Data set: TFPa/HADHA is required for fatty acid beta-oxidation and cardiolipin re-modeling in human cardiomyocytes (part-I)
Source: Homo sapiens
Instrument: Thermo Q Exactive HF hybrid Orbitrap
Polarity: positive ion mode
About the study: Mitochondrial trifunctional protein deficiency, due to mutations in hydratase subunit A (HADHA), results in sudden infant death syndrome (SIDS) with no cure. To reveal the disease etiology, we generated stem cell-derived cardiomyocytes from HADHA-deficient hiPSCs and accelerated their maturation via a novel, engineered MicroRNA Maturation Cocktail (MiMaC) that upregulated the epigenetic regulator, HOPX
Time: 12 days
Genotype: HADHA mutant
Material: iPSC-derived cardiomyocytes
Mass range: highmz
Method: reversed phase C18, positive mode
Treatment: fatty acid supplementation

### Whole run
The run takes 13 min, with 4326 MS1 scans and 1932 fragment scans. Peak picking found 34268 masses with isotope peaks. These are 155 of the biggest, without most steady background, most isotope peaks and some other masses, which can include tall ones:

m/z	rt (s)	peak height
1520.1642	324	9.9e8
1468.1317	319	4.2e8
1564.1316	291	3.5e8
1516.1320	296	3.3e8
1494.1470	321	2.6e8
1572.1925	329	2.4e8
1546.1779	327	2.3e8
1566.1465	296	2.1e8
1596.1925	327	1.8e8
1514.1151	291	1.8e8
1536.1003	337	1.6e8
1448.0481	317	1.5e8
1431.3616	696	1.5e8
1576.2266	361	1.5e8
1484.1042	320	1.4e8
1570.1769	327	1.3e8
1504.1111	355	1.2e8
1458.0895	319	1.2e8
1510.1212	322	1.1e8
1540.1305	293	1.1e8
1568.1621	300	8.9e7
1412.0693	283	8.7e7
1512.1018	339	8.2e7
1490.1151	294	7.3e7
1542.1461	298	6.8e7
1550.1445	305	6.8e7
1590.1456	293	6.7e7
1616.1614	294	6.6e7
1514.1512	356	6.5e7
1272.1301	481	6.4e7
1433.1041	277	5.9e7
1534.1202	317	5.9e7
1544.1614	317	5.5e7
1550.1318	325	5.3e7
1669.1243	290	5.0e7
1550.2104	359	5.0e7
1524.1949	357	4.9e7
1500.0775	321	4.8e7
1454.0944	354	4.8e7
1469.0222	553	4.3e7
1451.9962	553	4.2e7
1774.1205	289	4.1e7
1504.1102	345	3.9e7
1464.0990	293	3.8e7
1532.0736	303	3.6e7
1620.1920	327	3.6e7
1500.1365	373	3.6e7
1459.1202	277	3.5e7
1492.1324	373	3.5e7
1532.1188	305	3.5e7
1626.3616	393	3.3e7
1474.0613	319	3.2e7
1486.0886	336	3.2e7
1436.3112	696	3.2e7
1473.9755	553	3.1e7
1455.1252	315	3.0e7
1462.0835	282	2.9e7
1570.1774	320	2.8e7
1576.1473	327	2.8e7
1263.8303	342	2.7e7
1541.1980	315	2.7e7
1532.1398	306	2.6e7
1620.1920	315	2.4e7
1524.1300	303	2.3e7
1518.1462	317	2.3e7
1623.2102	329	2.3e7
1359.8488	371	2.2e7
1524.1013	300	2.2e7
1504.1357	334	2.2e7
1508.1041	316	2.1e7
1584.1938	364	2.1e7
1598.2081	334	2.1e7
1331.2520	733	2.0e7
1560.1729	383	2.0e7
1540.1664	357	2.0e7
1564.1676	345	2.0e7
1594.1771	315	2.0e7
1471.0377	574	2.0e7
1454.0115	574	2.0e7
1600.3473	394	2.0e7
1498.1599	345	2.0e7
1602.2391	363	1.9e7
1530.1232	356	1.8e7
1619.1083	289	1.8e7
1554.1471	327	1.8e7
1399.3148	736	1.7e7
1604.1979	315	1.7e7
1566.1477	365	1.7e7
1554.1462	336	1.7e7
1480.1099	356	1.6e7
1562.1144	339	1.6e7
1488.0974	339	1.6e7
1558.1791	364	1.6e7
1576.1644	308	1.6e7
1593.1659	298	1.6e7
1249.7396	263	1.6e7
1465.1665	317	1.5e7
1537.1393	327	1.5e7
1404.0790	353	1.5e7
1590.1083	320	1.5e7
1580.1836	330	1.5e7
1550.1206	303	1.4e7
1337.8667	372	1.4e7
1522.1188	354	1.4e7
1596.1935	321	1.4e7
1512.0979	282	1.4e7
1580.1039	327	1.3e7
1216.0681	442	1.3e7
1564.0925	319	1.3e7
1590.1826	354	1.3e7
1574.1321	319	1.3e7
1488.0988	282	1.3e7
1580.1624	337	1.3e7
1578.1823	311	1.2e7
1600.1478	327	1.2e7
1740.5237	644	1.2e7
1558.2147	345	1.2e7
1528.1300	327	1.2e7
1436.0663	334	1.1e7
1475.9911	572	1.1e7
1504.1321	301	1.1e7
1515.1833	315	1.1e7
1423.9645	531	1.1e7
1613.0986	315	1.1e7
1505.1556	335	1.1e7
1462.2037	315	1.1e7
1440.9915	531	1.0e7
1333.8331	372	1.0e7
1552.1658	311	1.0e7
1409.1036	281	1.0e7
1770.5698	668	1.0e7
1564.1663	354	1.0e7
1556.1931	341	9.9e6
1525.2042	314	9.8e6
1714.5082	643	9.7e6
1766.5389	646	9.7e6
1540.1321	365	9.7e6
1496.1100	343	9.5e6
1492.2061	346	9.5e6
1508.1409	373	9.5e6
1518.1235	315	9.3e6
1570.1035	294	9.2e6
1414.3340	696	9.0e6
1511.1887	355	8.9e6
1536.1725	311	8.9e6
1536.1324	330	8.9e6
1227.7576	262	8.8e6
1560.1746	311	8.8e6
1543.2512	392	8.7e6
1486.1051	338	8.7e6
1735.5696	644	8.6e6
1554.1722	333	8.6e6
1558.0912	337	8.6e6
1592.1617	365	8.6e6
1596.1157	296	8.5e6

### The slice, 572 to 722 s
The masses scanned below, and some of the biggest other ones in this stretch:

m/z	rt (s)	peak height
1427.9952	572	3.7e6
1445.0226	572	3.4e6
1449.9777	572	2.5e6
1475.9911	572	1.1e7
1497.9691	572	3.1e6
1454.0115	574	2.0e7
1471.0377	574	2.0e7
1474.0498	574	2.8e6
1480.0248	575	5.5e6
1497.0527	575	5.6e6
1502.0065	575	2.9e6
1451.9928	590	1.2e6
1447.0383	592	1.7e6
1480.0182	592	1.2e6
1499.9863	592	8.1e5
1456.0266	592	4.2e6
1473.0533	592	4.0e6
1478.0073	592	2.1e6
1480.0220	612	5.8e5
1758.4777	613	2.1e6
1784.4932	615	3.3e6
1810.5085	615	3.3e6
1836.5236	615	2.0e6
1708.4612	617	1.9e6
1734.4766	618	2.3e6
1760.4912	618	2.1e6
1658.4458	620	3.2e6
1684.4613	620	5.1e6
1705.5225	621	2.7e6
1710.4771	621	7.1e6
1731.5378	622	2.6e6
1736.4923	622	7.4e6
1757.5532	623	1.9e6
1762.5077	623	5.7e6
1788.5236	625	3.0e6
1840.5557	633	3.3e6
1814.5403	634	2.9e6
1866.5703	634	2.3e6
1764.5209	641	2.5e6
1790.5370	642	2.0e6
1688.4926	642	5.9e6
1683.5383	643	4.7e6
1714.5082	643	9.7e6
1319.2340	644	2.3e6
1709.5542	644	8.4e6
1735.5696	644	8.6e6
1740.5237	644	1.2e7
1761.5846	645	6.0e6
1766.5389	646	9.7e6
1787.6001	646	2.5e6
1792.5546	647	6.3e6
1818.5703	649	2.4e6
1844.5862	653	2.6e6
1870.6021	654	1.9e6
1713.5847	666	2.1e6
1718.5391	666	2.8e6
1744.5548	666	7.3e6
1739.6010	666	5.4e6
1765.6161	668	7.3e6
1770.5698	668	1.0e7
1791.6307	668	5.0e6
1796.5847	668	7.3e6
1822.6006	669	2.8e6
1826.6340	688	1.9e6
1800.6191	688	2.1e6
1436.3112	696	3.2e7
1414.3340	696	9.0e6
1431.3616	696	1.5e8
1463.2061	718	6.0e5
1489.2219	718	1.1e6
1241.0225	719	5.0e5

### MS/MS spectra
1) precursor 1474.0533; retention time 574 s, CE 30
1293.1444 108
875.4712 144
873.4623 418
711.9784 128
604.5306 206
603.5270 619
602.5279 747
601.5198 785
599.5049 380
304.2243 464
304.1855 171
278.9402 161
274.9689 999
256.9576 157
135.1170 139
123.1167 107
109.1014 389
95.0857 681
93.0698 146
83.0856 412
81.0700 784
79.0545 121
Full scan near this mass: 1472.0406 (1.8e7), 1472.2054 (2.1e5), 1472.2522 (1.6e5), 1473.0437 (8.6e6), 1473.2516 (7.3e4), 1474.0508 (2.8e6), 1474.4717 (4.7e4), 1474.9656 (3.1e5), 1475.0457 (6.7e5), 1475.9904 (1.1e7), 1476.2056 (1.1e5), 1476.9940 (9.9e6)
By mass alone: 135.1170 C10H15+, 123.1167 C9H15+, 109.1014 C8H13+, 95.0857 C7H11+, 93.0698 C7H9+, 83.0856 C6H11+, 81.0700 C6H9+, 79.0545 C6H7+.

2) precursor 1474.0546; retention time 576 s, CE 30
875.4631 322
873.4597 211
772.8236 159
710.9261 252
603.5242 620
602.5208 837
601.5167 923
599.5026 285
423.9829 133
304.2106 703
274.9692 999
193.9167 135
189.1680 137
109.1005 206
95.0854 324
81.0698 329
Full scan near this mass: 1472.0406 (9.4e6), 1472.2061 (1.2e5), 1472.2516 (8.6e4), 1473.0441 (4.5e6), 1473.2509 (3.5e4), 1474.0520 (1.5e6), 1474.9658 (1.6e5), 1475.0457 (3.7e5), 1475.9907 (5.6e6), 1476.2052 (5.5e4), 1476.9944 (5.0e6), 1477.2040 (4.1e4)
By mass alone: 109.1005 C8H13+, 95.0854 C7H11+, 81.0698 C6H9+.

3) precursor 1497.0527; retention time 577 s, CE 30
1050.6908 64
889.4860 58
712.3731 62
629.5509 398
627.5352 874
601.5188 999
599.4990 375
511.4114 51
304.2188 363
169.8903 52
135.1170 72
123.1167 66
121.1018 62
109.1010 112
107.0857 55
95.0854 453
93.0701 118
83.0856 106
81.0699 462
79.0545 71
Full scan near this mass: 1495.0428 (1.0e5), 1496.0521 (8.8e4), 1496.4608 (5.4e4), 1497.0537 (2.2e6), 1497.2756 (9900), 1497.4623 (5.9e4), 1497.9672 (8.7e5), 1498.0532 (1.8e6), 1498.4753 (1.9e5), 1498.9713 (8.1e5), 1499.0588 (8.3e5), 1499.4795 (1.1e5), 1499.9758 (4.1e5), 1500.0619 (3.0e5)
Best ion formula, uncertain: C83H152NO17P2+. Much of the strong signal is not assigned to this ion.

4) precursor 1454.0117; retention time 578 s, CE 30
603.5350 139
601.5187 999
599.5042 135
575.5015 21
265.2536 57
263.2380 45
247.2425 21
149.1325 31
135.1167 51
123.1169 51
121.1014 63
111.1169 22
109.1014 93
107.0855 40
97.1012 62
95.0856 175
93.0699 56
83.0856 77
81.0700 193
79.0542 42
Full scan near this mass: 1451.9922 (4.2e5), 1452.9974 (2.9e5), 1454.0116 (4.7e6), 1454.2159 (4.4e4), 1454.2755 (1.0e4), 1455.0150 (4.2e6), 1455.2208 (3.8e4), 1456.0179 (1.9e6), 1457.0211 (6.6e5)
Ion formula C81H147O17P2+; adduct and structure open. Much of the strong signal is not assigned to this ion.

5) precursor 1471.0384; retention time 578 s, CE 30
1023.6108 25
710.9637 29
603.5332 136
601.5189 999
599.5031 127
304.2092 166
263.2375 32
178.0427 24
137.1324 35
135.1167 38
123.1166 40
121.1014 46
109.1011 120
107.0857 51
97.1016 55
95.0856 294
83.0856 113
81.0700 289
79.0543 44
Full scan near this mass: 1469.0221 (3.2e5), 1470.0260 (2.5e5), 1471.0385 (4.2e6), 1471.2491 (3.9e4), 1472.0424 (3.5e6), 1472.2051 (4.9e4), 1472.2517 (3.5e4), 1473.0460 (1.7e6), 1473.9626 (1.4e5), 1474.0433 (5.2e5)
Comes out with scan 4, and together they fit one molecule, C81H146O17P2, as [M+H]+ there and [M+NH4]+ here. The ion is then C81H150NO17P2+.

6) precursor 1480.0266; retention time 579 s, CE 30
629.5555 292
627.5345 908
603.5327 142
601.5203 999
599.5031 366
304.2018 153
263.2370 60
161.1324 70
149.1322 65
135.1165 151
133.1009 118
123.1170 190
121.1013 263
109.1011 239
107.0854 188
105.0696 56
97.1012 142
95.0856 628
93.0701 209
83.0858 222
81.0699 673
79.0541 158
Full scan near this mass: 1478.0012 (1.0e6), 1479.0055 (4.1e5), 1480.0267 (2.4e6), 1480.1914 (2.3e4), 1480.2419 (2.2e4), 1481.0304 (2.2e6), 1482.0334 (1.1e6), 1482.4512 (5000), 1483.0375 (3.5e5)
Appears at about the same time as scan 3, and together they fit one molecule, C83H148O17P2, as [M+NH4]+ there and [M+H]+ here. The ion is then C83H149O17P2+.
Annotated peaks:
79.0541: C6H7+
81.0699: C6H9+
83.0858: C6H11+
93.0701: C7H9+
95.0856: C7H11+
97.1012: C7H13+
105.0696: C8H9+
107.0854: C8H11+
109.1011: C8H13+
121.1013: C9H13+
123.1170: C9H15+
133.1009: C10H13+
135.1165: C10H15+
149.1322: C11H17+
161.1324: C12H17+
263.2370: C18H31O+
304.2018: C19H28O3+•

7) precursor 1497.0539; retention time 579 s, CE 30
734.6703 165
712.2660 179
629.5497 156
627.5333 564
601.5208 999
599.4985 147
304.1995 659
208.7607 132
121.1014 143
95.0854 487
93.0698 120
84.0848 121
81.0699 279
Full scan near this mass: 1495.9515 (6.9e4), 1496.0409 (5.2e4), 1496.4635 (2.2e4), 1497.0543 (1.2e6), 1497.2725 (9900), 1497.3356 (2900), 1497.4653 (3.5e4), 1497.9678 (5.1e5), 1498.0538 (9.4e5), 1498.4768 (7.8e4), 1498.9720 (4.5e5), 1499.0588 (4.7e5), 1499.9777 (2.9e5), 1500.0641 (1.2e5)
Best ion formula, uncertain: C83H152NO17P2+. A better scan would help confirm this. Much of the strong signal is not assigned to this ion.

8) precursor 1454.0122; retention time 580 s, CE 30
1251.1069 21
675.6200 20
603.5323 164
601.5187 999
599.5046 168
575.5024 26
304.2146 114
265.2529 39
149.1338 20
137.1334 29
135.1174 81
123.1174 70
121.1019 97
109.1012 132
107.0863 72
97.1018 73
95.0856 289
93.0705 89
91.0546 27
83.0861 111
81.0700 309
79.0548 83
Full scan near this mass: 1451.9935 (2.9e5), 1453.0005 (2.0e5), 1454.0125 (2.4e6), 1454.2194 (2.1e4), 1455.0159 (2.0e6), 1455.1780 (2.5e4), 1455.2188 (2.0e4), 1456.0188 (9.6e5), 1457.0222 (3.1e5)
Ion formula C81H147O17P2+; adduct and structure open. Much of the strong signal is not assigned to this ion.

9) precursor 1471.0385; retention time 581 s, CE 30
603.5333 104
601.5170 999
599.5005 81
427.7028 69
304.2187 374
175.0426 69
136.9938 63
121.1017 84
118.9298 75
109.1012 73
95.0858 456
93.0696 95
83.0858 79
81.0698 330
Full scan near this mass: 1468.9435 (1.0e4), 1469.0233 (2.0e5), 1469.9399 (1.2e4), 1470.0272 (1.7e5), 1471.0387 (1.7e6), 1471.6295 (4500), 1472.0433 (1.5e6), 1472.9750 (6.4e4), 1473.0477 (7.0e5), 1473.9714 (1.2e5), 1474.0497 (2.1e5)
Elutes with scan 4, and the two masses fit one molecule, C81H146O17P2, as [M+H]+ there and [M+NH4]+ here. That would make the ion C81H150NO17P2+.
Annotated peaks:
81.0698: C6H9+
83.0858: C6H11+
93.0696: C7H9+
95.0858: C7H11+
109.1012: C8H13+
121.1017: C9H13+

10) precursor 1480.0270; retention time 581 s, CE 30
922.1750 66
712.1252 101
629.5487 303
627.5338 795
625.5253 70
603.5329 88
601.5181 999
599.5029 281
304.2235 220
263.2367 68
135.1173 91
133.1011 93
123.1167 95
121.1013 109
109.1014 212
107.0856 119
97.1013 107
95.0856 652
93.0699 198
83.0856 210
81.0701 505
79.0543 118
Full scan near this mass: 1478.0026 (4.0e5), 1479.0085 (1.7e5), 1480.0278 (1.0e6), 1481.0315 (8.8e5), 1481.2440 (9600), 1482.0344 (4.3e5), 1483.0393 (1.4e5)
Comes out with scan 3, and together they fit one molecule, C83H148O17P2, as [M+NH4]+ there and [M+H]+ here. So this ion is probably C83H149O17P2+.

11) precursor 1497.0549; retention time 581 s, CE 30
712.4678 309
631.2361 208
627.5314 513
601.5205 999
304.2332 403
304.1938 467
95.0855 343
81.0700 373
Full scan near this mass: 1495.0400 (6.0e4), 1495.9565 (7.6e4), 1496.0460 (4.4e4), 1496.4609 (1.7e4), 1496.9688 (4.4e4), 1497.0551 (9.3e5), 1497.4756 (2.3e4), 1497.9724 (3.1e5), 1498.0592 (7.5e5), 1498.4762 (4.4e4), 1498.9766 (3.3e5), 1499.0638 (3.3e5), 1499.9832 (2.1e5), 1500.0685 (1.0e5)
Best ion formula, uncertain: C83H152NO17P2+. Much of the strong signal is not assigned to this ion.

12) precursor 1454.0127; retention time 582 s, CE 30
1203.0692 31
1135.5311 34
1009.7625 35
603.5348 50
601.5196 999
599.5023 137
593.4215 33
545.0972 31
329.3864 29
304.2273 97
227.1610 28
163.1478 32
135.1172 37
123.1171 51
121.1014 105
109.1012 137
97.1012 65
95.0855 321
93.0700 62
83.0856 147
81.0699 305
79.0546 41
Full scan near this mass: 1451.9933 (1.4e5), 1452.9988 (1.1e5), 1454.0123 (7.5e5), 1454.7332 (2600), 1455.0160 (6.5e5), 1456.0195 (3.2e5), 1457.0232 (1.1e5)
Ion formula C81H147O17P2+; adduct and structure open. Much of the strong signal is not assigned to this ion.

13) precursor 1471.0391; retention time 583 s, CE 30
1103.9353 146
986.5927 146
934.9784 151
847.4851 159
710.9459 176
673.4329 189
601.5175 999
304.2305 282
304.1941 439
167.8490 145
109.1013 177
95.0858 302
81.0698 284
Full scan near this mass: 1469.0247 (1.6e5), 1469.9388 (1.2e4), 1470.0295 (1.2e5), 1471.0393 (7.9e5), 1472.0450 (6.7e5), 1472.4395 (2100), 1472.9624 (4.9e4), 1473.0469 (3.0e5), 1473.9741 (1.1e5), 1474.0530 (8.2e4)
Comes out with scan 4, and together they fit one molecule, C81H146O17P2, as [M+H]+ there and [M+NH4]+ here. The ion is then C81H150NO17P2+.

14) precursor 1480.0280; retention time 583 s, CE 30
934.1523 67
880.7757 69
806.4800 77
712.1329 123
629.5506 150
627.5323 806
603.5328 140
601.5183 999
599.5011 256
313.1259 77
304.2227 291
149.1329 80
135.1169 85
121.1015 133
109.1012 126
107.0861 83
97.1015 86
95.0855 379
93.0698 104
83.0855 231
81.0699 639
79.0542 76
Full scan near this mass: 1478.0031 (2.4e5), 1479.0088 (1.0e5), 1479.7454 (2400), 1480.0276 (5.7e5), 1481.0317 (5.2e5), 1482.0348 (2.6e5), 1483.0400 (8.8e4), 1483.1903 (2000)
Elutes with scan 3, and the two masses fit one molecule, C83H148O17P2, as [M+NH4]+ there and [M+H]+ here. So this ion is probably C83H149O17P2+.

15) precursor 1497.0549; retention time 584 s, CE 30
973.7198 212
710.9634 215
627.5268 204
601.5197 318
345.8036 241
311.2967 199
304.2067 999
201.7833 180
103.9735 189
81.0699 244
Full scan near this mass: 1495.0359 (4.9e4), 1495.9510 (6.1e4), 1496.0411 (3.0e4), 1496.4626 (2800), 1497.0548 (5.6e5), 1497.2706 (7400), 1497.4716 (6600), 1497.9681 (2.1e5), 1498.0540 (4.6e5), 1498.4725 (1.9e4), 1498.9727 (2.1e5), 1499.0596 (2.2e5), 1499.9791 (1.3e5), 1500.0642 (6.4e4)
Best ion formula, uncertain: C83H152NO17P2+.

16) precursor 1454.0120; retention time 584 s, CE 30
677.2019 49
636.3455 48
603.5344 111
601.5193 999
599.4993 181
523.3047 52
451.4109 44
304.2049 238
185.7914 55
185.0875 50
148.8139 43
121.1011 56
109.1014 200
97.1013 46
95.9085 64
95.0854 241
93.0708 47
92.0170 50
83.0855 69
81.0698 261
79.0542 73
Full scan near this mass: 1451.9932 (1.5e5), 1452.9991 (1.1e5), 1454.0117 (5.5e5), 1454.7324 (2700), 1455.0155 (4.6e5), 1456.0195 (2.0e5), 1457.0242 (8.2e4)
Best ion formula, uncertain: C81H147O17P2+. This ion alone may not settle the call. Much of the strong signal is not assigned to this ion.

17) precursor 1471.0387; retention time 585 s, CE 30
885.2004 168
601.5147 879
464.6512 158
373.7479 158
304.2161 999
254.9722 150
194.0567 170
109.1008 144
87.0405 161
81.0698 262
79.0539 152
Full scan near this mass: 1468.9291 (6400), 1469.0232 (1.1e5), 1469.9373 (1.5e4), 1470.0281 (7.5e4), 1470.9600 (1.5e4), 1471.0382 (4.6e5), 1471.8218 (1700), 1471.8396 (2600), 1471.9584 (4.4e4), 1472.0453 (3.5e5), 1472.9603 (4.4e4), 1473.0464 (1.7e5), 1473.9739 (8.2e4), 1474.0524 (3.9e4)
Comes out with scan 4, and together they fit one molecule, C81H146O17P2, as [M+H]+ there and [M+NH4]+ here. Tentatively the lipid CL 72:6 (C81H146O17P2, [M+NH4]+). A better scan would help confirm this. (p = 0.69).
Annotated peaks:
79.0539: C6H7+
81.0698: C6H9+
109.1008: C8H13+
194.0567: C6H13NO4P+

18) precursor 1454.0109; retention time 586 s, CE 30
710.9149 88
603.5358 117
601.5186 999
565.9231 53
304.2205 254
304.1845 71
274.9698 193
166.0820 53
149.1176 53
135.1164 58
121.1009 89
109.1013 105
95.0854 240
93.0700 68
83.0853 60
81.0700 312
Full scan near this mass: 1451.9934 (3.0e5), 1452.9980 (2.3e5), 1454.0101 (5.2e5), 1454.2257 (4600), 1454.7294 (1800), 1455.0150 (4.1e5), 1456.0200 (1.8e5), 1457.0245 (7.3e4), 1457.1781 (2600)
Elutes with scan 17, and the two masses fit one molecule, C81H146O17P2, as [M+NH4]+ there and [M+H]+ here. The ion is then C81H147O17P2+.

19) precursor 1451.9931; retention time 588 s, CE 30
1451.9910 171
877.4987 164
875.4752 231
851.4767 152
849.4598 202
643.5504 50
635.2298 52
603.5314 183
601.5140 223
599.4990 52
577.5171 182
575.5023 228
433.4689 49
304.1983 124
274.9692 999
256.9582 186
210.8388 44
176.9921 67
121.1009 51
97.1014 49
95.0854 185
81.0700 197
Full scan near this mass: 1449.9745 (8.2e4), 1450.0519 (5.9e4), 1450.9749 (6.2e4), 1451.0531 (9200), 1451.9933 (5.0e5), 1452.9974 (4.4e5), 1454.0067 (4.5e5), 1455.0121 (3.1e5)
Best ion formula, uncertain: C79H146NaO17P2+. This ion alone may not settle the call.

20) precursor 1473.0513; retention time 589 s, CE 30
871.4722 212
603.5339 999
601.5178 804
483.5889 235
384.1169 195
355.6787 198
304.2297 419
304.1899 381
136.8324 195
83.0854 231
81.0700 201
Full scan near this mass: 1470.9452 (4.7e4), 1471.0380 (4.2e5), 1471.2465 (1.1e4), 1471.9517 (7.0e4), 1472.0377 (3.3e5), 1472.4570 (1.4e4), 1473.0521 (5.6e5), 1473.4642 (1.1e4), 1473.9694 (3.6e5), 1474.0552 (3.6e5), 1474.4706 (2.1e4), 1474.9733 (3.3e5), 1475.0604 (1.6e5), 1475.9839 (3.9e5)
Ion formula C81H152NO17P2+; adduct and structure open. Much of the strong signal is not assigned to this ion.

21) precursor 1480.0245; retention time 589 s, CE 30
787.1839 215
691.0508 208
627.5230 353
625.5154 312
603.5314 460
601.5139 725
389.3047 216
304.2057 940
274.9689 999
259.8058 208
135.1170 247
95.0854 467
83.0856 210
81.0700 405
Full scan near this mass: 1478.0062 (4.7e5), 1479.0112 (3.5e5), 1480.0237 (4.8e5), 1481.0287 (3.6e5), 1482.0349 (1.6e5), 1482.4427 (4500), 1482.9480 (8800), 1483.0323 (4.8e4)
Best ion formula, uncertain: C83H149O17P2+. This ion alone may not settle the call.

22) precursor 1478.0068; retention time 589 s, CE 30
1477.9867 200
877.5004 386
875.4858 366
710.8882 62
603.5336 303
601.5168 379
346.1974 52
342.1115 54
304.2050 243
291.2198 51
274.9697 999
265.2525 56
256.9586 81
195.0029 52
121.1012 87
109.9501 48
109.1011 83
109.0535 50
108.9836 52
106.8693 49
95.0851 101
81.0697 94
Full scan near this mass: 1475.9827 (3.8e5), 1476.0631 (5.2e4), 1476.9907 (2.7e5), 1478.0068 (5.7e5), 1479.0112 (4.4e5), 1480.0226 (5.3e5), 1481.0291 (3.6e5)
Comes out with scan 20, and the two masses fit one molecule, C81H148O17P2, as [M+NH4]+ there and [M+Na]+ here. The ion is then C81H148NaO17P2+.

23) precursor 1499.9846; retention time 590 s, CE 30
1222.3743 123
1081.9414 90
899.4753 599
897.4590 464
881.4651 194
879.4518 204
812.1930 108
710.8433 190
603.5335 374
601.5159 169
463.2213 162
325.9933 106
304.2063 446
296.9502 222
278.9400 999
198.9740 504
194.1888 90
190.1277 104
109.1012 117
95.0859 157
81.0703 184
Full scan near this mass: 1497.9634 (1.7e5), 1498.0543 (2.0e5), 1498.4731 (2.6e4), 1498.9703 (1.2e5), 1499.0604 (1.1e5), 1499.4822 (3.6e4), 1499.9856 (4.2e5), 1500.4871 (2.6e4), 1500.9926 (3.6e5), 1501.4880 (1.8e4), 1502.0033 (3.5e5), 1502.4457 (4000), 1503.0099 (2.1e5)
Elutes with scan 20, and the two masses fit one molecule, C81H148O17P2, as [M+NH4]+ there and [M+2Na-H]+ here. From this scan alone: By mass alone: 109.1012 C8H13+, 95.0859 C7H11+, 81.0703 C6H9+.

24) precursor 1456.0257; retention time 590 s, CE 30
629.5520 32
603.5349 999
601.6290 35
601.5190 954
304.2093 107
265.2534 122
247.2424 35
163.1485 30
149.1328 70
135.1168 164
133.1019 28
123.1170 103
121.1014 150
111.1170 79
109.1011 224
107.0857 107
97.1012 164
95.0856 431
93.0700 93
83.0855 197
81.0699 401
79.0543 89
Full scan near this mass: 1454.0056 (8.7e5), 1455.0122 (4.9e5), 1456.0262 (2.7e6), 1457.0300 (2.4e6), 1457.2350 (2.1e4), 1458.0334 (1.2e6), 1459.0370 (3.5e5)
Elutes with scan 20, and the two masses fit one molecule, C81H148O17P2, as [M+NH4]+ there and [M+H]+ here. The ion is then C81H149O17P2+.
Annotated peaks:
79.0543: C6H7+
81.0699: C6H9+
83.0855: C6H11+
93.0700: C7H9+
95.0856: C7H11+
97.1012: C7H13+
107.0857: C8H11+
109.1011: C8H13+
111.1170: C8H15+
121.1014: C9H13+
123.1170: C9H15+
135.1168: C10H15+
149.1328: C11H17+
265.2534: C18H33O+

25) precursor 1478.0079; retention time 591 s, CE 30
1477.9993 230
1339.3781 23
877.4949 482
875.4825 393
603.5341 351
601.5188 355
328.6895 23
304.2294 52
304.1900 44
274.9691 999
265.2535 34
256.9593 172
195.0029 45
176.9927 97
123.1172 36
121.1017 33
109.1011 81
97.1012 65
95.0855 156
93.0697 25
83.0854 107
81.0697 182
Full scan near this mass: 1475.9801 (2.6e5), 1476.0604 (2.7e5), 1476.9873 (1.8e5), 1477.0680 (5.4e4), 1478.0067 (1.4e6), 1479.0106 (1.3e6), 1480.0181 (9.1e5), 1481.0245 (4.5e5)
Elutes with scan 20, and together they fit one molecule, C81H148O17P2, as [M+NH4]+ there and [M+Na]+ here. Tentatively the lipid CL 72:5 (C81H148O17P2, [M+Na]+). (p = 0.56).
Annotated peaks:
81.0697: C6H9+
83.0854: C6H11+
95.0855: C7H11+
97.1012: C7H13+
109.1011: C8H13+
176.9927: C3H7NaO5P+
195.0029: C3H9NaO6P+
256.9593: C3H8NaO8P2+
274.9691: C3H10NaO9P2+
1477.9993: C81H148NaO17P2+ precursor

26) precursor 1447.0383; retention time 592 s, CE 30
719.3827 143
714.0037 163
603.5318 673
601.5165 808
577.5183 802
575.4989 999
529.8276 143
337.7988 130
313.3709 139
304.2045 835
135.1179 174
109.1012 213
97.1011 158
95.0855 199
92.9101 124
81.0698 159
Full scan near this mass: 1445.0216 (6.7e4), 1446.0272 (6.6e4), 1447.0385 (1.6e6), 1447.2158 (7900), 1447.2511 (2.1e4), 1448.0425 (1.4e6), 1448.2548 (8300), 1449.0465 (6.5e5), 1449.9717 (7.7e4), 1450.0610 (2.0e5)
Best ion formula, uncertain: C79H150NO17P2+. Much of the strong signal is not assigned to this ion.

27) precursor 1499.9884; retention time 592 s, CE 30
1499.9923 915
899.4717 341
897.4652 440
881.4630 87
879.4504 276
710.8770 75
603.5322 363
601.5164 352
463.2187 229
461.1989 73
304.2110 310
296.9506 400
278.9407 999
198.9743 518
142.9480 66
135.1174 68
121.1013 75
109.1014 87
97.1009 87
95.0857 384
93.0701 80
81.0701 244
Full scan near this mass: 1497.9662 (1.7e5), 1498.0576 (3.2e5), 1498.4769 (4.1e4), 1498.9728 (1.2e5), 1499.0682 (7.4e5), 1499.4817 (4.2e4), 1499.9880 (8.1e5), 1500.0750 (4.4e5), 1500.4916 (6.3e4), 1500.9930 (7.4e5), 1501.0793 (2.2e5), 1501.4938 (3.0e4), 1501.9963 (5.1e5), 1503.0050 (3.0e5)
Appears at about the same time as scan 25, and the two masses fit one molecule, C81H148O17P2, as [M+Na]+ there and [M+2Na-H]+ here. Going by this scan only: By mass alone: 135.1174 C10H15+, 121.1013 C9H13+, 109.1014 C8H13+, 97.1009 C7H13+, 95.0857 C7H11+, 93.0701 C7H9+, 81.0701 C6H9+.

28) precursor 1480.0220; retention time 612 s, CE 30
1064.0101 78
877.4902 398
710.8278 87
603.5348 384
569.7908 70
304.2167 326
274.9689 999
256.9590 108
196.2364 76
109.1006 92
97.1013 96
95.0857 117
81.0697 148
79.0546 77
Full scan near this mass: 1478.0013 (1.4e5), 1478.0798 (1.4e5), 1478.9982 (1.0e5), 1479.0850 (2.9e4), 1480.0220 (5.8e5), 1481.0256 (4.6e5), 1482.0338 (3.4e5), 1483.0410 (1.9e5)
Best ion formula, uncertain: C81H150NaO17P2+. (p = 0.82). Class: Glycerophospholipids.
Annotated peaks:
79.0546: C6H7+
81.0697: C6H9+
95.0857: C7H11+
97.1013: C7H13+
109.1006: C8H13+
256.9590: C3H8NaO8P2+
274.9689: C3H10NaO9P2+

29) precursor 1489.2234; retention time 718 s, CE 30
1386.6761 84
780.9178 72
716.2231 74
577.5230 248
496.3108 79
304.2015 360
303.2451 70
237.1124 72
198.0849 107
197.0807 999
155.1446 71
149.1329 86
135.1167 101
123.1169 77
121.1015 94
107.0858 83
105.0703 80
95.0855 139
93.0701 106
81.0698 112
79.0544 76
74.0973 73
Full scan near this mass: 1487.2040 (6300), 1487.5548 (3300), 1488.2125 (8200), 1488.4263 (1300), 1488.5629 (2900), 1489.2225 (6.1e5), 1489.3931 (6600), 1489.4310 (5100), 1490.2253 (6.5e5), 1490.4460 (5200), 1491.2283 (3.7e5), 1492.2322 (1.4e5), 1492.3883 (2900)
By mass alone: 149.1329 C11H17+, 135.1167 C10H15+, 123.1169 C9H15+, 121.1015 C9H13+, 107.0858 C8H11+, 105.0703 C8H9+, 95.0855 C7H11+, 93.0701 C7H9+, 81.0698 C6H9+, 79.0544 C6H7+.

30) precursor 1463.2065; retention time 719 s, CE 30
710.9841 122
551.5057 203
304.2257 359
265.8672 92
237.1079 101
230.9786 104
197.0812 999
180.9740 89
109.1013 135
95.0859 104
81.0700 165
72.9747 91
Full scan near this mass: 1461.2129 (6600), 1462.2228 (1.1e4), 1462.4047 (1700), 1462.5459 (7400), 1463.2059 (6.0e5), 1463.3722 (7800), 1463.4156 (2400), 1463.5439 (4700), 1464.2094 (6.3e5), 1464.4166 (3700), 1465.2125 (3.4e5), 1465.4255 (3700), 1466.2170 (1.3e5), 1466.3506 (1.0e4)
By mass alone: 109.1013 C8H13+, 95.0859 C7H11+, 81.0700 C6H9+.

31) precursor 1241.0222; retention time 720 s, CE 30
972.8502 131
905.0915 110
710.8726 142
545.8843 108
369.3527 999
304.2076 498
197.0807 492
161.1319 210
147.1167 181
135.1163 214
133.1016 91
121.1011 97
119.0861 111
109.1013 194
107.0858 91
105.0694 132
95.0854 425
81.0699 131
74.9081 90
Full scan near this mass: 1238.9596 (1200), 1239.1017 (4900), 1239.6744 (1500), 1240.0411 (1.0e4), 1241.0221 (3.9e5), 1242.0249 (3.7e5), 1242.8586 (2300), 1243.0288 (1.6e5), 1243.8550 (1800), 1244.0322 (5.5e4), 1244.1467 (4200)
By mass alone: 161.1319 C12H17+, 147.1167 C11H15+, 135.1163 C10H15+, 133.1016 C10H13+, 121.1011 C9H13+, 119.0861 C9H11+, 109.1013 C8H13+, 107.0858 C8H11+, 105.0694 C8H9+, 95.0854 C7H11+, 81.0699 C6H9+.

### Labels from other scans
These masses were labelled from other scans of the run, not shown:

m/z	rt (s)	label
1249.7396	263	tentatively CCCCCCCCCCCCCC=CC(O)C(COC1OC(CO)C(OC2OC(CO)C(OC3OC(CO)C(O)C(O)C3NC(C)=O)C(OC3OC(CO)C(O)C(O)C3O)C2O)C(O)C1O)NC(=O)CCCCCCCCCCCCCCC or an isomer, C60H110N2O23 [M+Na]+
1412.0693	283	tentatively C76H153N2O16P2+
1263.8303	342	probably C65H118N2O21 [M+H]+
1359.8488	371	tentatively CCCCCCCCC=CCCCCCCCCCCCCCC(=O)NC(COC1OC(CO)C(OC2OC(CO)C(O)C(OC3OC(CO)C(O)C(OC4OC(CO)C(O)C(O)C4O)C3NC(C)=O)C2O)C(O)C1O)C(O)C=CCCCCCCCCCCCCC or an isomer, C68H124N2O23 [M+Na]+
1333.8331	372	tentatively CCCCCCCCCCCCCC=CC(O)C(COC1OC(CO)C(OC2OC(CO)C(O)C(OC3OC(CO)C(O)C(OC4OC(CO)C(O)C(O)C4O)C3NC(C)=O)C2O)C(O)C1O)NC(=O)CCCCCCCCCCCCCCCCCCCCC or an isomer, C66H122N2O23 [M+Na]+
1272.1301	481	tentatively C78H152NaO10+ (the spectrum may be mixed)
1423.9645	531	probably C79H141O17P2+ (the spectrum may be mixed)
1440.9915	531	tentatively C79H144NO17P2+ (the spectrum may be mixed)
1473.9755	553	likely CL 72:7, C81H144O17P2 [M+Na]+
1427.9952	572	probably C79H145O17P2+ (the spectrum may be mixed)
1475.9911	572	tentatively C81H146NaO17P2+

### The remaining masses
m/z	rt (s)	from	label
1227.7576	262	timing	probably [M+H]+ of the molecule that gives 1249.7396 (C60H110N2O23)
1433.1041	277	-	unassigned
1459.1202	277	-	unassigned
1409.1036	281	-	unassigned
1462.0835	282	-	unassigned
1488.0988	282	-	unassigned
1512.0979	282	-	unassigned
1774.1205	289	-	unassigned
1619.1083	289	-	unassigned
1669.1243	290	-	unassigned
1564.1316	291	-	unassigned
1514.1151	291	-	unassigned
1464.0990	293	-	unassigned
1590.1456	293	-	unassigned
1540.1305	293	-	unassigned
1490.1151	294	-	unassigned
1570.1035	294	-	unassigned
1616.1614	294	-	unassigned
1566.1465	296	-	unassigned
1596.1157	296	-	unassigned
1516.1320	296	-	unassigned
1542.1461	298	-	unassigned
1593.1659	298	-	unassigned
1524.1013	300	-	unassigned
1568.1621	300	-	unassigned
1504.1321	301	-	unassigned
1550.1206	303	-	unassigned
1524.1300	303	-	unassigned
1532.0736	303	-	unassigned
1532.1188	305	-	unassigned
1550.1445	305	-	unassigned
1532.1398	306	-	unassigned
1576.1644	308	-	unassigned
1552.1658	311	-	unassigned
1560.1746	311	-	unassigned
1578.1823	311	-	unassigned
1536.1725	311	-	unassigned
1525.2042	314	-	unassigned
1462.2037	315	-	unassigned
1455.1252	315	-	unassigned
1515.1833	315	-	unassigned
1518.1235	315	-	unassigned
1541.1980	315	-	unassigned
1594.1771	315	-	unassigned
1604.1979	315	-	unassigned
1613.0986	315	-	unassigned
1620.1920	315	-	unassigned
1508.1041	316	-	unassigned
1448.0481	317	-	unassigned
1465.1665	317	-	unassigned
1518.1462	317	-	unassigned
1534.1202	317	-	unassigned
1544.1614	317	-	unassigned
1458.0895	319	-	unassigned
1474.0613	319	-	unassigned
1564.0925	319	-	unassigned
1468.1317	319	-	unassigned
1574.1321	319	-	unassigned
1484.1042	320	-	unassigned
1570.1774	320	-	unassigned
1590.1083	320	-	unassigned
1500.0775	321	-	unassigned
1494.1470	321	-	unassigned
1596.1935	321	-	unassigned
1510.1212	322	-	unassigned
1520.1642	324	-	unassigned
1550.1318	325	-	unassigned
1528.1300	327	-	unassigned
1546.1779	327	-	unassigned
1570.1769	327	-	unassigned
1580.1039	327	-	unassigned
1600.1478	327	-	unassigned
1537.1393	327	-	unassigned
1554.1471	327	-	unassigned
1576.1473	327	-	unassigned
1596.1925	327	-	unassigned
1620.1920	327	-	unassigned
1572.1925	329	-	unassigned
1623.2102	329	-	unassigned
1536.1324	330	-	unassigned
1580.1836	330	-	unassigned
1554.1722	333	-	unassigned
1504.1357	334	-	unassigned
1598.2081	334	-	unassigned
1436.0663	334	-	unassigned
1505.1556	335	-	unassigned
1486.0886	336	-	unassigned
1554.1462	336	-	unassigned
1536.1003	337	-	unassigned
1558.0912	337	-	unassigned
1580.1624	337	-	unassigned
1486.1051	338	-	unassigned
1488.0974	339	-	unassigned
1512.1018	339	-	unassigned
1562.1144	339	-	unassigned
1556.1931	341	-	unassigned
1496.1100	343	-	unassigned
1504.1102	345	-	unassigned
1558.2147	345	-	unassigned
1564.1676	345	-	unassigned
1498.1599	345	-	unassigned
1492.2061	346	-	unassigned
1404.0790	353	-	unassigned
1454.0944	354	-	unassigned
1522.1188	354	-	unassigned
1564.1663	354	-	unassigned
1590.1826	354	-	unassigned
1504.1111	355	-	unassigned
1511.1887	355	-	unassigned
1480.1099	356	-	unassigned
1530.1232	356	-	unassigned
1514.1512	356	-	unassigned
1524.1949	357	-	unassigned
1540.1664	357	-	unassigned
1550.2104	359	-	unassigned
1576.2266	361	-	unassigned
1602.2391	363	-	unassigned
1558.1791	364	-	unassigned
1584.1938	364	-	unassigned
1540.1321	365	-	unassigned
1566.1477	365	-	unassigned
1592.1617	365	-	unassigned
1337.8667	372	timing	probably [M+H]+ of the molecule that gives 1359.8488 (C68H124N2O23)
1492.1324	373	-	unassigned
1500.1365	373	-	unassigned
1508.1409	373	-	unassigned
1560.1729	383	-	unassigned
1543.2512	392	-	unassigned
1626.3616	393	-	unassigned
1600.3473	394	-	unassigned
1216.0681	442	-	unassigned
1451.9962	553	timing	probably [M+H]+ of the molecule that gives 1473.9755 (likely CL 72:7)
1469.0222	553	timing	probably [M+NH4]+ of the molecule that gives 1473.9755 (likely CL 72:7)
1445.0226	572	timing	probably [M+NH4]+ of the molecule that gives 1427.9952 (C79H144O17P2)
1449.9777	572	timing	probably [M+Na]+ of the molecule that gives 1427.9952 (C79H144O17P2)
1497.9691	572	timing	probably [M+2Na-H]+ of the molecule that gives 1475.9911 (tentatively C81H146O17P2)
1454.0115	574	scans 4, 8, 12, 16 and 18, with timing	probably [M+H]+ of the molecule that gives 1471.0377 (tentatively CL 72:6)
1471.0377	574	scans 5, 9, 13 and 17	tentatively CL 72:6, C81H146O17P2 [M+NH4]+
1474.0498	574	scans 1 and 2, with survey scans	probably an isotope peak of 1471.0377
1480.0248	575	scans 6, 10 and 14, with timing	probably [M+H]+ of the molecule that gives 1497.0527 (tentatively C83H148O17P2)
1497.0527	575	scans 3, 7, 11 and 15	tentatively C83H152NO17P2+ (the spectrum may be mixed), which with 1480.0248 and 1502.0065 fits [M+NH4]+ of C83H148O17P2
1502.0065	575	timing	probably [M+Na]+ of the molecule that gives 1497.0527 (tentatively C83H148O17P2)
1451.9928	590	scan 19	tentatively C79H146NaO17P2+
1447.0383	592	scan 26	tentatively C79H150NO17P2+ (the spectrum may be mixed)
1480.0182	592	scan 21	tentatively C83H149O17P2+
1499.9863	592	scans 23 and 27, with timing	probably [M+2Na-H]+ of the molecule that gives 1478.0073 (tentatively CL 72:5)
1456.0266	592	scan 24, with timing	probably [M+H]+ of the molecule that gives 1478.0073 (tentatively CL 72:5)
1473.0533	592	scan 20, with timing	probably [M+NH4]+ of the molecule that gives 1478.0073 (tentatively CL 72:5)
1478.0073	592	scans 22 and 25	tentatively CL 72:5, C81H148O17P2 [M+Na]+
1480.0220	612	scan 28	tentatively C81H150NaO17P2+
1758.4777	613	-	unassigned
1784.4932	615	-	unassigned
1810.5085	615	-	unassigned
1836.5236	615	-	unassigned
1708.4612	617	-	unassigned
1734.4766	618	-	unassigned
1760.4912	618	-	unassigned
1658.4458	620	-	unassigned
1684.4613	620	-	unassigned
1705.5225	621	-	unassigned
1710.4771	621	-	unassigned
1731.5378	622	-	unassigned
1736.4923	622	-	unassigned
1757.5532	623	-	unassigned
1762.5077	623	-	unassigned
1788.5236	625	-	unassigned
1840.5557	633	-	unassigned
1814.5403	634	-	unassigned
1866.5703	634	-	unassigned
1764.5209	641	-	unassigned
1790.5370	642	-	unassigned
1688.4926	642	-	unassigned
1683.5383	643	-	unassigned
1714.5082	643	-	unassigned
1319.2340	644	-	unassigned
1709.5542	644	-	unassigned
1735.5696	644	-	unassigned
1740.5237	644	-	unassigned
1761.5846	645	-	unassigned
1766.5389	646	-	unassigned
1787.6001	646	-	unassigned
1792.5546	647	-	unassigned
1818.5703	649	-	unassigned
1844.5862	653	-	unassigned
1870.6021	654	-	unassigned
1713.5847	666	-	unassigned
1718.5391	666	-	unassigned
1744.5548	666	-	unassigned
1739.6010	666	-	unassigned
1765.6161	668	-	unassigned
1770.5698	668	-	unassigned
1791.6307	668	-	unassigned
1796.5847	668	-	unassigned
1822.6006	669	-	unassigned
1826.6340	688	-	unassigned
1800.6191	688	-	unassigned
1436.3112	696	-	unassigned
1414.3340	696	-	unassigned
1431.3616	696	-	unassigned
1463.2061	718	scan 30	unassigned
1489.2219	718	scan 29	unassigned
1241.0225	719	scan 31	unassigned
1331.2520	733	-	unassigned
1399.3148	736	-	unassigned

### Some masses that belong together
- At 263 s, 2 masses probably come from one molecule, tentatively CCCCCCCCCCCCCC=CC(O)C(COC1OC(CO)C(OC2OC(CO)C(OC3OC(CO)C(O)C(O)C3NC(C)=O)C(OC3OC(CO)C(O)C(O)C3O)C2O)C(O)C1O)NC(=O)CCCCCCCCCCCCCCC or an isomer (C60H110N2O23): 1249.7396 [M+Na]+ and 1227.7576 [M+H]+.
- At 371 s, 2 masses probably come from one molecule, tentatively CCCCCCCCC=CCCCCCCCCCCCCCC(=O)NC(COC1OC(CO)C(OC2OC(CO)C(O)C(OC3OC(CO)C(O)C(OC4OC(CO)C(O)C(O)C4O)C3NC(C)=O)C2O)C(O)C1O)C(O)C=CCCCCCCCCCCCCC or an isomer (C68H124N2O23): 1359.8488 [M+Na]+ and 1337.8667 [M+H]+.
- At 553 s, 3 masses probably come from one molecule, likely CL 72:7 (C81H144O17P2): 1473.9755 [M+Na]+, 1451.9962 [M+H]+ and 1469.0222 [M+NH4]+.
- At 572 s, 2 masses probably come from one molecule, C81H146O17P2: 1475.9911 [M+Na]+ and 1497.9691 [M+2Na-H]+.
- At 572 s, 3 masses probably come from one molecule, C79H144O17P2: 1427.9952 [M+H]+, 1449.9777 [M+Na]+ and 1445.0226 [M+NH4]+.
- At 574 s, 2 masses probably come from one molecule, tentatively CL 72:6 (C81H146O17P2): 1471.0377 [M+NH4]+ and 1454.0115 [M+H]+.
- At 575 s, 3 masses probably come from one molecule, C83H148O17P2: 1497.0527 [M+NH4]+, 1480.0248 [M+H]+ and 1502.0065 [M+Na]+.
- At 592 s, 4 masses probably come from one molecule, tentatively CL 72:5 (C81H148O17P2): 1478.0073 [M+Na]+, 1456.0266 [M+H]+, 1473.0533 [M+NH4]+ and 1499.9863 [M+2Na-H]+.